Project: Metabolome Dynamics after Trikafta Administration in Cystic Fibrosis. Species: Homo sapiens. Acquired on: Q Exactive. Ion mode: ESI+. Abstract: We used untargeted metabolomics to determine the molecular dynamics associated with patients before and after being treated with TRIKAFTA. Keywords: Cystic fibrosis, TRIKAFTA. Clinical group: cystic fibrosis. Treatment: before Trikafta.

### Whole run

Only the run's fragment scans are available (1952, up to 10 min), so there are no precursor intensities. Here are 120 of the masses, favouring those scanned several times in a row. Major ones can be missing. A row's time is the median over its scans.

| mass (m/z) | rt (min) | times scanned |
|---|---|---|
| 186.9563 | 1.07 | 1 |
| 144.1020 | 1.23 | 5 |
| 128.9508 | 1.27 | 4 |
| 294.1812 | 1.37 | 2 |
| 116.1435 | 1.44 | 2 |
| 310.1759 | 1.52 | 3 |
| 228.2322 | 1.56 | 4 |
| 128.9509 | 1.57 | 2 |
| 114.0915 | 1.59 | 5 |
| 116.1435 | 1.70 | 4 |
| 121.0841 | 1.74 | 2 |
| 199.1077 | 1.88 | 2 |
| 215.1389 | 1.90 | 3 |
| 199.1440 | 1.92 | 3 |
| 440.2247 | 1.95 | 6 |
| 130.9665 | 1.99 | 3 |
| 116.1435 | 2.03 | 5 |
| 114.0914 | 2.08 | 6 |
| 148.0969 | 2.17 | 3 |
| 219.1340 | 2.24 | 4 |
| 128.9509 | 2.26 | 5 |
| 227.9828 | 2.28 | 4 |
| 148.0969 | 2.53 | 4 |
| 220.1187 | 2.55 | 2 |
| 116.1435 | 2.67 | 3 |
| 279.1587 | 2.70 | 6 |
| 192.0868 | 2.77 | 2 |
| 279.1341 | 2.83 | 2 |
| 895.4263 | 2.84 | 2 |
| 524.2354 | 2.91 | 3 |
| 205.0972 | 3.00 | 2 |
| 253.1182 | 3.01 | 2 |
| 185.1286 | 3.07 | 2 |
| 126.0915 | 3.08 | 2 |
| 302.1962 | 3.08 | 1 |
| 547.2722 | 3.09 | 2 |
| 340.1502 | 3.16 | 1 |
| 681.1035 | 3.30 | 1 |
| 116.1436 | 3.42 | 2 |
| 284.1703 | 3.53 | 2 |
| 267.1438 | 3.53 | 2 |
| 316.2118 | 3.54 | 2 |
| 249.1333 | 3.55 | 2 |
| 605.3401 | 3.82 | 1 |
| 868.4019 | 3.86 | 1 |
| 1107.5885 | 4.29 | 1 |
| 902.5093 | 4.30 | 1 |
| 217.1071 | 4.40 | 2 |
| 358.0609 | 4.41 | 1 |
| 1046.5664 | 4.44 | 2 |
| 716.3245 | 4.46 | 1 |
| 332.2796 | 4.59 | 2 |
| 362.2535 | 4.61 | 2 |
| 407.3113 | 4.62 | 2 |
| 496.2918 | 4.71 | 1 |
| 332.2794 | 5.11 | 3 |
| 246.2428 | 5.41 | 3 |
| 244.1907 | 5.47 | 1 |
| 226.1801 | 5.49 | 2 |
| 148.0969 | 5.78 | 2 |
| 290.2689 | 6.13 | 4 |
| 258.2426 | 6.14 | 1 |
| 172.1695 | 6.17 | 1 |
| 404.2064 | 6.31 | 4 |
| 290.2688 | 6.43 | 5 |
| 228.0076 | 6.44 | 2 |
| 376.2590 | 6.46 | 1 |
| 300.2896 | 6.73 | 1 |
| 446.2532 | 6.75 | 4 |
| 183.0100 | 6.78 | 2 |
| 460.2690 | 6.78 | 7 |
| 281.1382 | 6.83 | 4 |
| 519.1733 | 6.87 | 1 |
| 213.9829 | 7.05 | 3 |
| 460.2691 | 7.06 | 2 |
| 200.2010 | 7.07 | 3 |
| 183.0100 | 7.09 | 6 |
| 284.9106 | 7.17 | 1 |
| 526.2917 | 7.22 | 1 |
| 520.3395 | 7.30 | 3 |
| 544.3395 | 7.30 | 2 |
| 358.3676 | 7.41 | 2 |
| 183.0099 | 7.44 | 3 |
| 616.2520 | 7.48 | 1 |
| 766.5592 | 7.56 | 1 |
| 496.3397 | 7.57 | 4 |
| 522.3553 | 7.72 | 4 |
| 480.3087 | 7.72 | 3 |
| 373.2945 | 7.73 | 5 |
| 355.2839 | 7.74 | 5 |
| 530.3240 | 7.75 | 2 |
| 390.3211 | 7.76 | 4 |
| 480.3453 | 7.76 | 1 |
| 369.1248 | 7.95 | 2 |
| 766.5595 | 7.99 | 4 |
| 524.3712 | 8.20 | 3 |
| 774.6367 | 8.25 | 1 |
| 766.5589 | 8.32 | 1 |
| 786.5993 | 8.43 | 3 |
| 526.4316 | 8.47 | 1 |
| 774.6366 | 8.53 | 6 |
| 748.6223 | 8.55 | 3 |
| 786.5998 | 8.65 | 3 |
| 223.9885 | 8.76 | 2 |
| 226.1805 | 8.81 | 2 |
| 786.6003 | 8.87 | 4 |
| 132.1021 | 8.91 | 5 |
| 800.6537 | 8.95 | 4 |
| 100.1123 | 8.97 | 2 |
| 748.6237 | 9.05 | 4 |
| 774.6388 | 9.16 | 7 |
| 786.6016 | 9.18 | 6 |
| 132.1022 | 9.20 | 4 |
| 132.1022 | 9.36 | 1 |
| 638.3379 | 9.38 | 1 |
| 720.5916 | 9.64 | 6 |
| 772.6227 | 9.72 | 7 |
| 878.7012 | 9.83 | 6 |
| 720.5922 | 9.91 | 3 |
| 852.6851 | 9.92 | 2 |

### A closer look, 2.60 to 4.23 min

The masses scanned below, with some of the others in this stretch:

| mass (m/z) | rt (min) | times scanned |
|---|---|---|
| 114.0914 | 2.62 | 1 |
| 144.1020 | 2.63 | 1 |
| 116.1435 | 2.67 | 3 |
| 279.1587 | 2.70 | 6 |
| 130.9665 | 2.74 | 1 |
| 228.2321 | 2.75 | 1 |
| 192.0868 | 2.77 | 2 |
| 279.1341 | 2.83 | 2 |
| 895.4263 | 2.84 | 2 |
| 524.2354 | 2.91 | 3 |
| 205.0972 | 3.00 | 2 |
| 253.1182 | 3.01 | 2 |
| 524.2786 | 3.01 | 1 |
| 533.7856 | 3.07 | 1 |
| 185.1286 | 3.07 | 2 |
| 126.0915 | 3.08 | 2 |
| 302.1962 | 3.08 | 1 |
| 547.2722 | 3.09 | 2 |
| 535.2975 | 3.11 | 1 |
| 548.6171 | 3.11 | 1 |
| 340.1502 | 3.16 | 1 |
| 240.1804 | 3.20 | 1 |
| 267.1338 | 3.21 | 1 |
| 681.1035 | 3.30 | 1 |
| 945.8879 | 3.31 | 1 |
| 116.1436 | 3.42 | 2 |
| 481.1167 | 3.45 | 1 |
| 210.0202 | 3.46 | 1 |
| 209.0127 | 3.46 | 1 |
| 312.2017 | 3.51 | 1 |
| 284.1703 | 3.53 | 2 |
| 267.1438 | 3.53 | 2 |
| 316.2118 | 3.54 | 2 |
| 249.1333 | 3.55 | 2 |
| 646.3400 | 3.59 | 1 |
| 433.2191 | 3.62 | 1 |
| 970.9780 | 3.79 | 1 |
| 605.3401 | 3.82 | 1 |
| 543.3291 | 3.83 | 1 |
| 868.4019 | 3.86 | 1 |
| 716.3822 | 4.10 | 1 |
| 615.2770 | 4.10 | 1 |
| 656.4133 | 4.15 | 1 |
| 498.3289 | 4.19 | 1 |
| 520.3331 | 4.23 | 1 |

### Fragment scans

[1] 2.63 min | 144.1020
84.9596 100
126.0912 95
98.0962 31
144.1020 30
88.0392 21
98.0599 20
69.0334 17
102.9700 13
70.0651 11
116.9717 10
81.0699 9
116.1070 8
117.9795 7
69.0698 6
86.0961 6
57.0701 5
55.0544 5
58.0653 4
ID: The ion is C7H14NO2+. Confidence 1.00.
Peak assignments:
  144.1020 = C7H14NO2+ precursor
  126.0912 = C7H12NO+ loss of H2O
  116.1070 = C6H14NO+ loss of CO
  98.0962 = C6H12N+ loss of CH2O2
  98.0599 = C5H8NO+ loss of C2H6O
  88.0392 = C3H6NO2+ loss of C4H8
  86.0961 = C5H12N+ loss of C2H2O2
  81.0699 = C6H9+ loss of CH5NO2
  70.0651 = C4H8N+ loss of C3H6O2
  69.0698 = C5H9+ loss of C2H5NO2
  69.0334 = C4H5O+ loss of C3H9NO
  58.0653 = C3H8N+ loss of C4H6O2
  57.0701 = C4H9+ loss of C3H5NO2
  55.0544 = C4H7+ loss of C3H7NO2

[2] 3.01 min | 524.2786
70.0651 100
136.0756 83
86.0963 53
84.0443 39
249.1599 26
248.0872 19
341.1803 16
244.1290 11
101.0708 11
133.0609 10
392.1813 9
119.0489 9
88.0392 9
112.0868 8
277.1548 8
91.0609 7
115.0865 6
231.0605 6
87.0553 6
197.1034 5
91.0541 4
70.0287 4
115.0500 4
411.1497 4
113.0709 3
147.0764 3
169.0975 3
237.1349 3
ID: Small ions: 136.0756 C8H10NO+, 115.0865 C5H11N2O+, 112.0868 C5H10N3+, 101.0708 C4H9N2O+, 88.0392 C3H6NO2+, 87.0553 C3H7N2O+, 86.0963 C5H12N+, 84.0443 C4H6NO+, 70.0651 C4H8N+. Tentative formulas, best first: C26H42N3O6S+ 0.21.

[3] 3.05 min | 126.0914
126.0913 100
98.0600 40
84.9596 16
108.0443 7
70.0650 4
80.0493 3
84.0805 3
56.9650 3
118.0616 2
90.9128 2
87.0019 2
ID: Ion formula probably C7H12NO+. Possibly formed in the source. Confidence 0.90.
Peak assignments:
  126.0913 = C7H12NO+ precursor
  98.0600 = C5H8NO+ loss of C2H4
  84.0805 = C5H10N+ loss of C2H2O
  80.0493 = C5H6N+ loss of C2H6O
  70.0650 = C4H8N+ loss of C3H4O

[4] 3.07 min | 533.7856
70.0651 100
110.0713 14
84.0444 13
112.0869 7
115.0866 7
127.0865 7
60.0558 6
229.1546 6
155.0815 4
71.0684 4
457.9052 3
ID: Small ions: 127.0865 C6H11N2O+, 115.0866 C5H11N2O+, 112.0869 C5H10N3+, 110.0713 C5H8N3+, 84.0444 C4H6NO+, 70.0651 C4H8N+.

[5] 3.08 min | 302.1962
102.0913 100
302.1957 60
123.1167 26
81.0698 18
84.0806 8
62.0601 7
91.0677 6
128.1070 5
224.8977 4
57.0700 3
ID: Tentatively CC1(C)CC(OC(=O)CCC(=O)O)CC(C)(C)N1CCO (C15H27NO5, [M+H]+). Confidence 0.64.
Structure candidates for C15H27NO5 [M+H]+, most likely first:
  CC1(C)CC(OC(=O)CCC(=O)O)CC(C)(C)N1CCO 0.64
  CC1(C)CC(O)CC(C)(C)N1CCOC(=O)CCC(=O)O 0.05
  CCON1C(C)(C)CC(OC(=O)CCC(=O)O)CC1(C)C 0.04
  CC(O)N1C(C)(C)CC(OC(=O)CCC(=O)O)CC1(C)C 0.03
  something else 0.24
Peak assignments:
  302.1957 = C15H28NO5+ precursor
  128.1070 = C7H14NO+
  123.1167 = C9H15+
  102.0913 = C5H12NO+
  84.0806 = C5H10N+
  81.0698 = C6H9+
  62.0601 = C2H8NO+

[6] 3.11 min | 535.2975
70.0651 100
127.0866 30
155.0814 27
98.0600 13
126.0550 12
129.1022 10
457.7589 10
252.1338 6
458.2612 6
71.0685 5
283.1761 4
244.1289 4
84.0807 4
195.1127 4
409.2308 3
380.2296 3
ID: Small ions: 155.0814 C7H11N2O2+, 129.1022 C6H13N2O+, 127.0866 C6H11N2O+, 126.0550 C6H8NO2+, 98.0600 C5H8NO+, 70.0651 C4H8N+. Tentative formulas, best first: C23H43N4O10+ 0.21.

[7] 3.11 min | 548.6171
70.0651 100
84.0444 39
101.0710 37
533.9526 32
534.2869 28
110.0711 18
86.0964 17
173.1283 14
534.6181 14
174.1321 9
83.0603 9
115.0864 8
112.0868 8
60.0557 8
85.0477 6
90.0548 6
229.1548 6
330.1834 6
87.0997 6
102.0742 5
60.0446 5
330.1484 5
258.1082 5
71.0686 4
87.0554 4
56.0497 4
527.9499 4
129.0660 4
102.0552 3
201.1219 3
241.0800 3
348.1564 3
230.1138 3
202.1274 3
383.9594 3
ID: Small ions: 173.1283 C8H17N2O2+, 115.0864 C5H11N2O+, 112.0868 C5H10N3+, 110.0711 C5H8N3+, 101.0710 C4H9N2O+, 90.0548 C3H8NO2+, 86.0964 C5H12N+, 84.0444 C4H6NO+, 83.0603 C4H7N2+, 70.0651 C4H8N+, 60.0446 C2H6NO+.

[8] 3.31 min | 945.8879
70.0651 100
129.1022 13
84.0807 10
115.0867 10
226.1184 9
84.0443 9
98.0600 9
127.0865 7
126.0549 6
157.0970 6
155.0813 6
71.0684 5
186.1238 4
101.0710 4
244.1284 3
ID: Small ions: 157.0970 C7H13N2O2+, 155.0813 C7H11N2O2+, 129.1022 C6H13N2O+, 127.0865 C6H11N2O+, 126.0549 C6H8NO2+, 115.0867 C5H11N2O+, 98.0600 C5H8NO+, 84.0807 C5H10N+, 84.0443 C4H6NO+, 70.0651 C4H8N+.

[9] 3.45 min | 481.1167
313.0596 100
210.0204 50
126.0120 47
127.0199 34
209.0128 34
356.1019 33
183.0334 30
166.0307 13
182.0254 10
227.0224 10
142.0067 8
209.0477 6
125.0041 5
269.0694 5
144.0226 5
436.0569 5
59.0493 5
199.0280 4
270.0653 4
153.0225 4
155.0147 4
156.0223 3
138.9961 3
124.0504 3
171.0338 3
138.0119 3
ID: Reads as iron adduct ion (FeC18H32NO8Cl+). Confidence 0.67.

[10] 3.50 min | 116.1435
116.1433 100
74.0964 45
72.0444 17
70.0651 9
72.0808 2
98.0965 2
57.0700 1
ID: C7H18N+; most likely C7H17N as [M+H]+. No structure assigned. Confidence 0.84. Likely class: Organonitrogen compounds.
Peak assignments:
  116.1433 = C7H18N+ precursor
  74.0964 = C4H12N+ loss of C3H6
  72.0808 = C4H10N+ loss of C3H8

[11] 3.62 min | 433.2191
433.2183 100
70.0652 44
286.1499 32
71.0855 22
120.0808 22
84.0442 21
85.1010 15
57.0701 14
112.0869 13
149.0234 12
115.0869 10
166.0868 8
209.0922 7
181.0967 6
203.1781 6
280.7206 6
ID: C20H29N6O5+; most likely C20H28N6O5 as [M+H]+. No structure assigned. Confidence 0.83. Likely class: Polypeptides.
Structure candidates for C20H28N6O5 [M+H]+, most likely first:
  N=C(N)NCCCC(NC(=O)C1CCC(=O)N1)C(=O)NC(Cc1ccccc1)C(=O)O (in silico) 0.13
  something else 0.87
Peak assignments:
  433.2183 = C20H29N6O5+ precursor
  286.1499 = C11H20N5O4+
  209.0922 = C10H13N2O3+
  181.0967 = C9H13N2O2+
  166.0868 = C9H12NO2+
  149.0234 = C8H5O3+
  120.0808 = C8H10N+
  115.0869 = C5H11N2O+
  112.0869 = C5H10N3+
  85.1010 = C6H13+
  84.0442 = C4H6NO+
  71.0855 = C5H11+
  70.0652 = C4H8N+
  57.0701 = C4H9+

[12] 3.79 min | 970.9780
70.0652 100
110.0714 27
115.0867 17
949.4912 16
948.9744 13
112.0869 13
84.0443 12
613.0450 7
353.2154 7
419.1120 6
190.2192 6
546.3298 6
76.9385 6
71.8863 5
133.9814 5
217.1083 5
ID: Small ions: 115.0867 C5H11N2O+, 112.0869 C5H10N3+, 110.0714 C5H8N3+, 84.0443 C4H6NO+, 70.0652 C4H8N+.

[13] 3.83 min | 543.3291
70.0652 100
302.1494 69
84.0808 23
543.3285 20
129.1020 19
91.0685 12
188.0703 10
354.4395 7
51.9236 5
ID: C28H43N6O5+; most likely C28H42N6O5 as [M+H]+. No structure assigned. Confidence 0.72.
Structure candidates for C28H42N6O5 [M+H]+, most likely first:
  CC(C)CC(NC(=O)C(N)CCCCN)C(=O)N1CCCC1C(=O)NC(Cc1c[nH]c2ccccc12)C(=O)O (in silico) 0.06
  CCC(C)C(NC(=O)C(N)CCCCN)C(=O)N1CCCC1C(=O)NC(Cc1c[nH]c2ccccc12)C(=O)O (in silico) 0.05
  CC(C)CC(N)C(=O)NC(CCCCN)C(=O)N1CCCC1C(=O)NC(Cc1c[nH]c2ccccc12)C(=O)O (in silico) 0.03
  CCC(C)C(N)C(=O)NC(CCCCN)C(=O)N1CCCC1C(=O)NC(Cc1c[nH]c2ccccc12)C(=O)O (in silico) 0.03
  something else 0.83
Peak assignments:
  543.3285 = C28H43N6O5+ precursor
  302.1494 = C16H20N3O3+
  188.0703 = C11H10NO2+
  129.1020 = C6H13N2O+
  84.0808 = C5H10N+
  70.0652 = C4H8N+

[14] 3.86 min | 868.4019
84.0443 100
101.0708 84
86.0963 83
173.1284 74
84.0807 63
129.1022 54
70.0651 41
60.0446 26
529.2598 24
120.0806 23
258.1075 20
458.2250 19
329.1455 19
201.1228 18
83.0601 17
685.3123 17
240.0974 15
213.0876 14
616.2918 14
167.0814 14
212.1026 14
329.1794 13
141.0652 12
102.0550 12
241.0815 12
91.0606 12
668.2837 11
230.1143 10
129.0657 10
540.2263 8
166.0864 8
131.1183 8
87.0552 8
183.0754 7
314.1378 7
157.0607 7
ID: Small ions: 173.1284 C8H17N2O2+, 167.0814 C8H11N2O2+, 166.0864 C9H12NO2+, 157.0607 C6H9N2O3+, 131.1183 C6H15N2O+, 129.1022 C6H13N2O+, 129.0657 C5H9N2O2+, 120.0806 C8H10N+, 102.0550 C4H8NO2+, 101.0708 C4H9N2O+, 87.0552 C3H7N2O+, 86.0963 C5H12N+, 84.0807 C5H10N+, 84.0443 C4H6NO+, 83.0601 C4H7N2+, 70.0651 C4H8N+, 60.0446 C2H6NO+.

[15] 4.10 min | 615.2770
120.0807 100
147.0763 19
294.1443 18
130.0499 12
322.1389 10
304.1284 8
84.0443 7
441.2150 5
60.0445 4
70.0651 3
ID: C29H39N6O9+; most likely C29H38N6O9 as [M+H]+. No structure assigned. Confidence 0.76.
Structure candidates for C29H38N6O9 [M+H]+, most likely first:
  NC(=O)CCC(NC(=O)C(CO)NC(=O)C(CO)NC(=O)C(N)Cc1ccccc1)C(=O)NC(Cc1ccccc1)C(=O)O (in silico) 0.11
  something else 0.89
Peak assignments:
  322.1389 = C15H20N3O5+
  304.1284 = C15H18N3O4+
  294.1443 = C14H20N3O4+
  147.0763 = C5H11N2O3+
  130.0499 = C5H8NO3+
  120.0807 = C8H10N+
  84.0443 = C4H6NO+
  60.0445 = C2H6NO+

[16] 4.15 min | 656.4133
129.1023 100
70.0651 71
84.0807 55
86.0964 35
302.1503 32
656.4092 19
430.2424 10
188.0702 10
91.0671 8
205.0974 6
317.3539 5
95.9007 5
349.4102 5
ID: C34H54N7O6+; most likely C34H53N7O6 as [M+H]+. No structure assigned. Confidence 0.92.
Peak assignments:
  656.4092 = C34H54N7O6+ precursor
  302.1503 = C16H20N3O3+
  205.0974 = C11H13N2O2+
  188.0702 = C11H10NO2+
  129.1023 = C6H13N2O+
  86.0964 = C5H12N+
  84.0807 = C5H10N+
  70.0651 = C4H8N+

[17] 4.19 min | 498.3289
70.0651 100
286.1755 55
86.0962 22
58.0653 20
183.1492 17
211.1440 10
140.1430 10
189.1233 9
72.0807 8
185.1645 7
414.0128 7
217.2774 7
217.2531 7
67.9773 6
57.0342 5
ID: C24H44N5O6+; most likely C24H43N5O6 as [M+H]+. No structure assigned. Confidence 0.96. Likely class: Polypeptides.
Structure candidates for C24H43N5O6 [M+H]+, most likely first:
  CC(C)CC(N)C(=O)NC(C(=O)N1CCCC1C(=O)NC(CC(C)C)C(=O)NCC(=O)O)C(C)C (in silico) 0.07
  CCC(C)C(N)C(=O)NC(C(=O)N1CCCC1C(=O)NC(CC(C)C)C(=O)NCC(=O)O)C(C)C (in silico) 0.03
  something else 0.90
Peak assignments:
  286.1755 = C13H24N3O4+
  211.1440 = C11H19N2O2+
  189.1233 = C8H17N2O3+
  185.1645 = C10H21N2O+
  183.1492 = C10H19N2O+
  140.1430 = C9H18N+
  86.0962 = C5H12N+
  72.0807 = C4H10N+
  70.0651 = C4H8N+
  58.0653 = C3H8N+
  57.0342 = C3H5O+

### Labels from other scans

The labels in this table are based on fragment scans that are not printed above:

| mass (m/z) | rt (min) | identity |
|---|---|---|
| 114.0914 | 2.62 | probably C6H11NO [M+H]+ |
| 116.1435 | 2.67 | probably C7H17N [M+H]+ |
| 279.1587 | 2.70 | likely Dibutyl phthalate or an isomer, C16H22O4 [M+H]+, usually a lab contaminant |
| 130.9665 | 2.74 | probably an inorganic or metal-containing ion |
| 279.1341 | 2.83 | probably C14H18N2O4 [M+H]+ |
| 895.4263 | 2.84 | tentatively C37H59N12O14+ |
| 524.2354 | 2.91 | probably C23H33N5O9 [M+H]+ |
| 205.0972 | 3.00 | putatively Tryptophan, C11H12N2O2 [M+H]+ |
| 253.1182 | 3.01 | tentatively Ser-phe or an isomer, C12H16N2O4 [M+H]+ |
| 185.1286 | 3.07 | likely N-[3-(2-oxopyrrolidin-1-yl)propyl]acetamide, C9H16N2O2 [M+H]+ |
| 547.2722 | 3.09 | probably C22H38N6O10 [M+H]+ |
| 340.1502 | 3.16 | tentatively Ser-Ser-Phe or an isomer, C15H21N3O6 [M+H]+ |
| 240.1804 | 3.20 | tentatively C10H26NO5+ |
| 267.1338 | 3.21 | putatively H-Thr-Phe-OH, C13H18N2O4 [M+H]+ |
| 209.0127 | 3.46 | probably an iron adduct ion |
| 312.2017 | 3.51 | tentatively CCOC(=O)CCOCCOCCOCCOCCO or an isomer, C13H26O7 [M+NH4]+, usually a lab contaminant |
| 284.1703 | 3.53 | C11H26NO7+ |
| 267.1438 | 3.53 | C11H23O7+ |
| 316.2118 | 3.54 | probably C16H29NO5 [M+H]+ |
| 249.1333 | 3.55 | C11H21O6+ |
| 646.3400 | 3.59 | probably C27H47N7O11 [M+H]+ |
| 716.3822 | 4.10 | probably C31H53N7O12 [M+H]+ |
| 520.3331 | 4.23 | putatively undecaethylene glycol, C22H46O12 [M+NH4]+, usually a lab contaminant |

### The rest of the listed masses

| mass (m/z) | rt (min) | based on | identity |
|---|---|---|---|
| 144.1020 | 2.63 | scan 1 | C7H14NO2+ |
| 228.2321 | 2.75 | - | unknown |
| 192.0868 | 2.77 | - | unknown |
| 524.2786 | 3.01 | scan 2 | unknown |
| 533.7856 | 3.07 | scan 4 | unknown |
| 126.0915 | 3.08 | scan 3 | tentatively C7H12NO+ |
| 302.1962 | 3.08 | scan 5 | tentatively CC1(C)CC(OC(=O)CCC(=O)O)CC(C)(C)N1CCO, C15H27NO5 [M+H]+, usually a lab contaminant |
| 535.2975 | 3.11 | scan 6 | unknown |
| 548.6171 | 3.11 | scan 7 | unknown |
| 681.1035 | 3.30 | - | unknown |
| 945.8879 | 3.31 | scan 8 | unknown |
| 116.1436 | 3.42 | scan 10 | probably C7H17N [M+H]+ |
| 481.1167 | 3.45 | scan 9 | probably an iron adduct ion |
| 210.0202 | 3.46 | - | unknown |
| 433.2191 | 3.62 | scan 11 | probably C20H28N6O5 [M+H]+ |
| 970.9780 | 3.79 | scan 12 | unknown |
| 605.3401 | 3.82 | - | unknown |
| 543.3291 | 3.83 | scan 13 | probably C28H42N6O5 [M+H]+ |
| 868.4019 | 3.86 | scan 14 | unknown |
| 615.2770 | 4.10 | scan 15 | probably C29H38N6O9 [M+H]+ |
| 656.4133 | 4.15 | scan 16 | probably C34H53N7O6 [M+H]+ |
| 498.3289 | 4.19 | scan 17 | probably C24H43N5O6 [M+H]+ |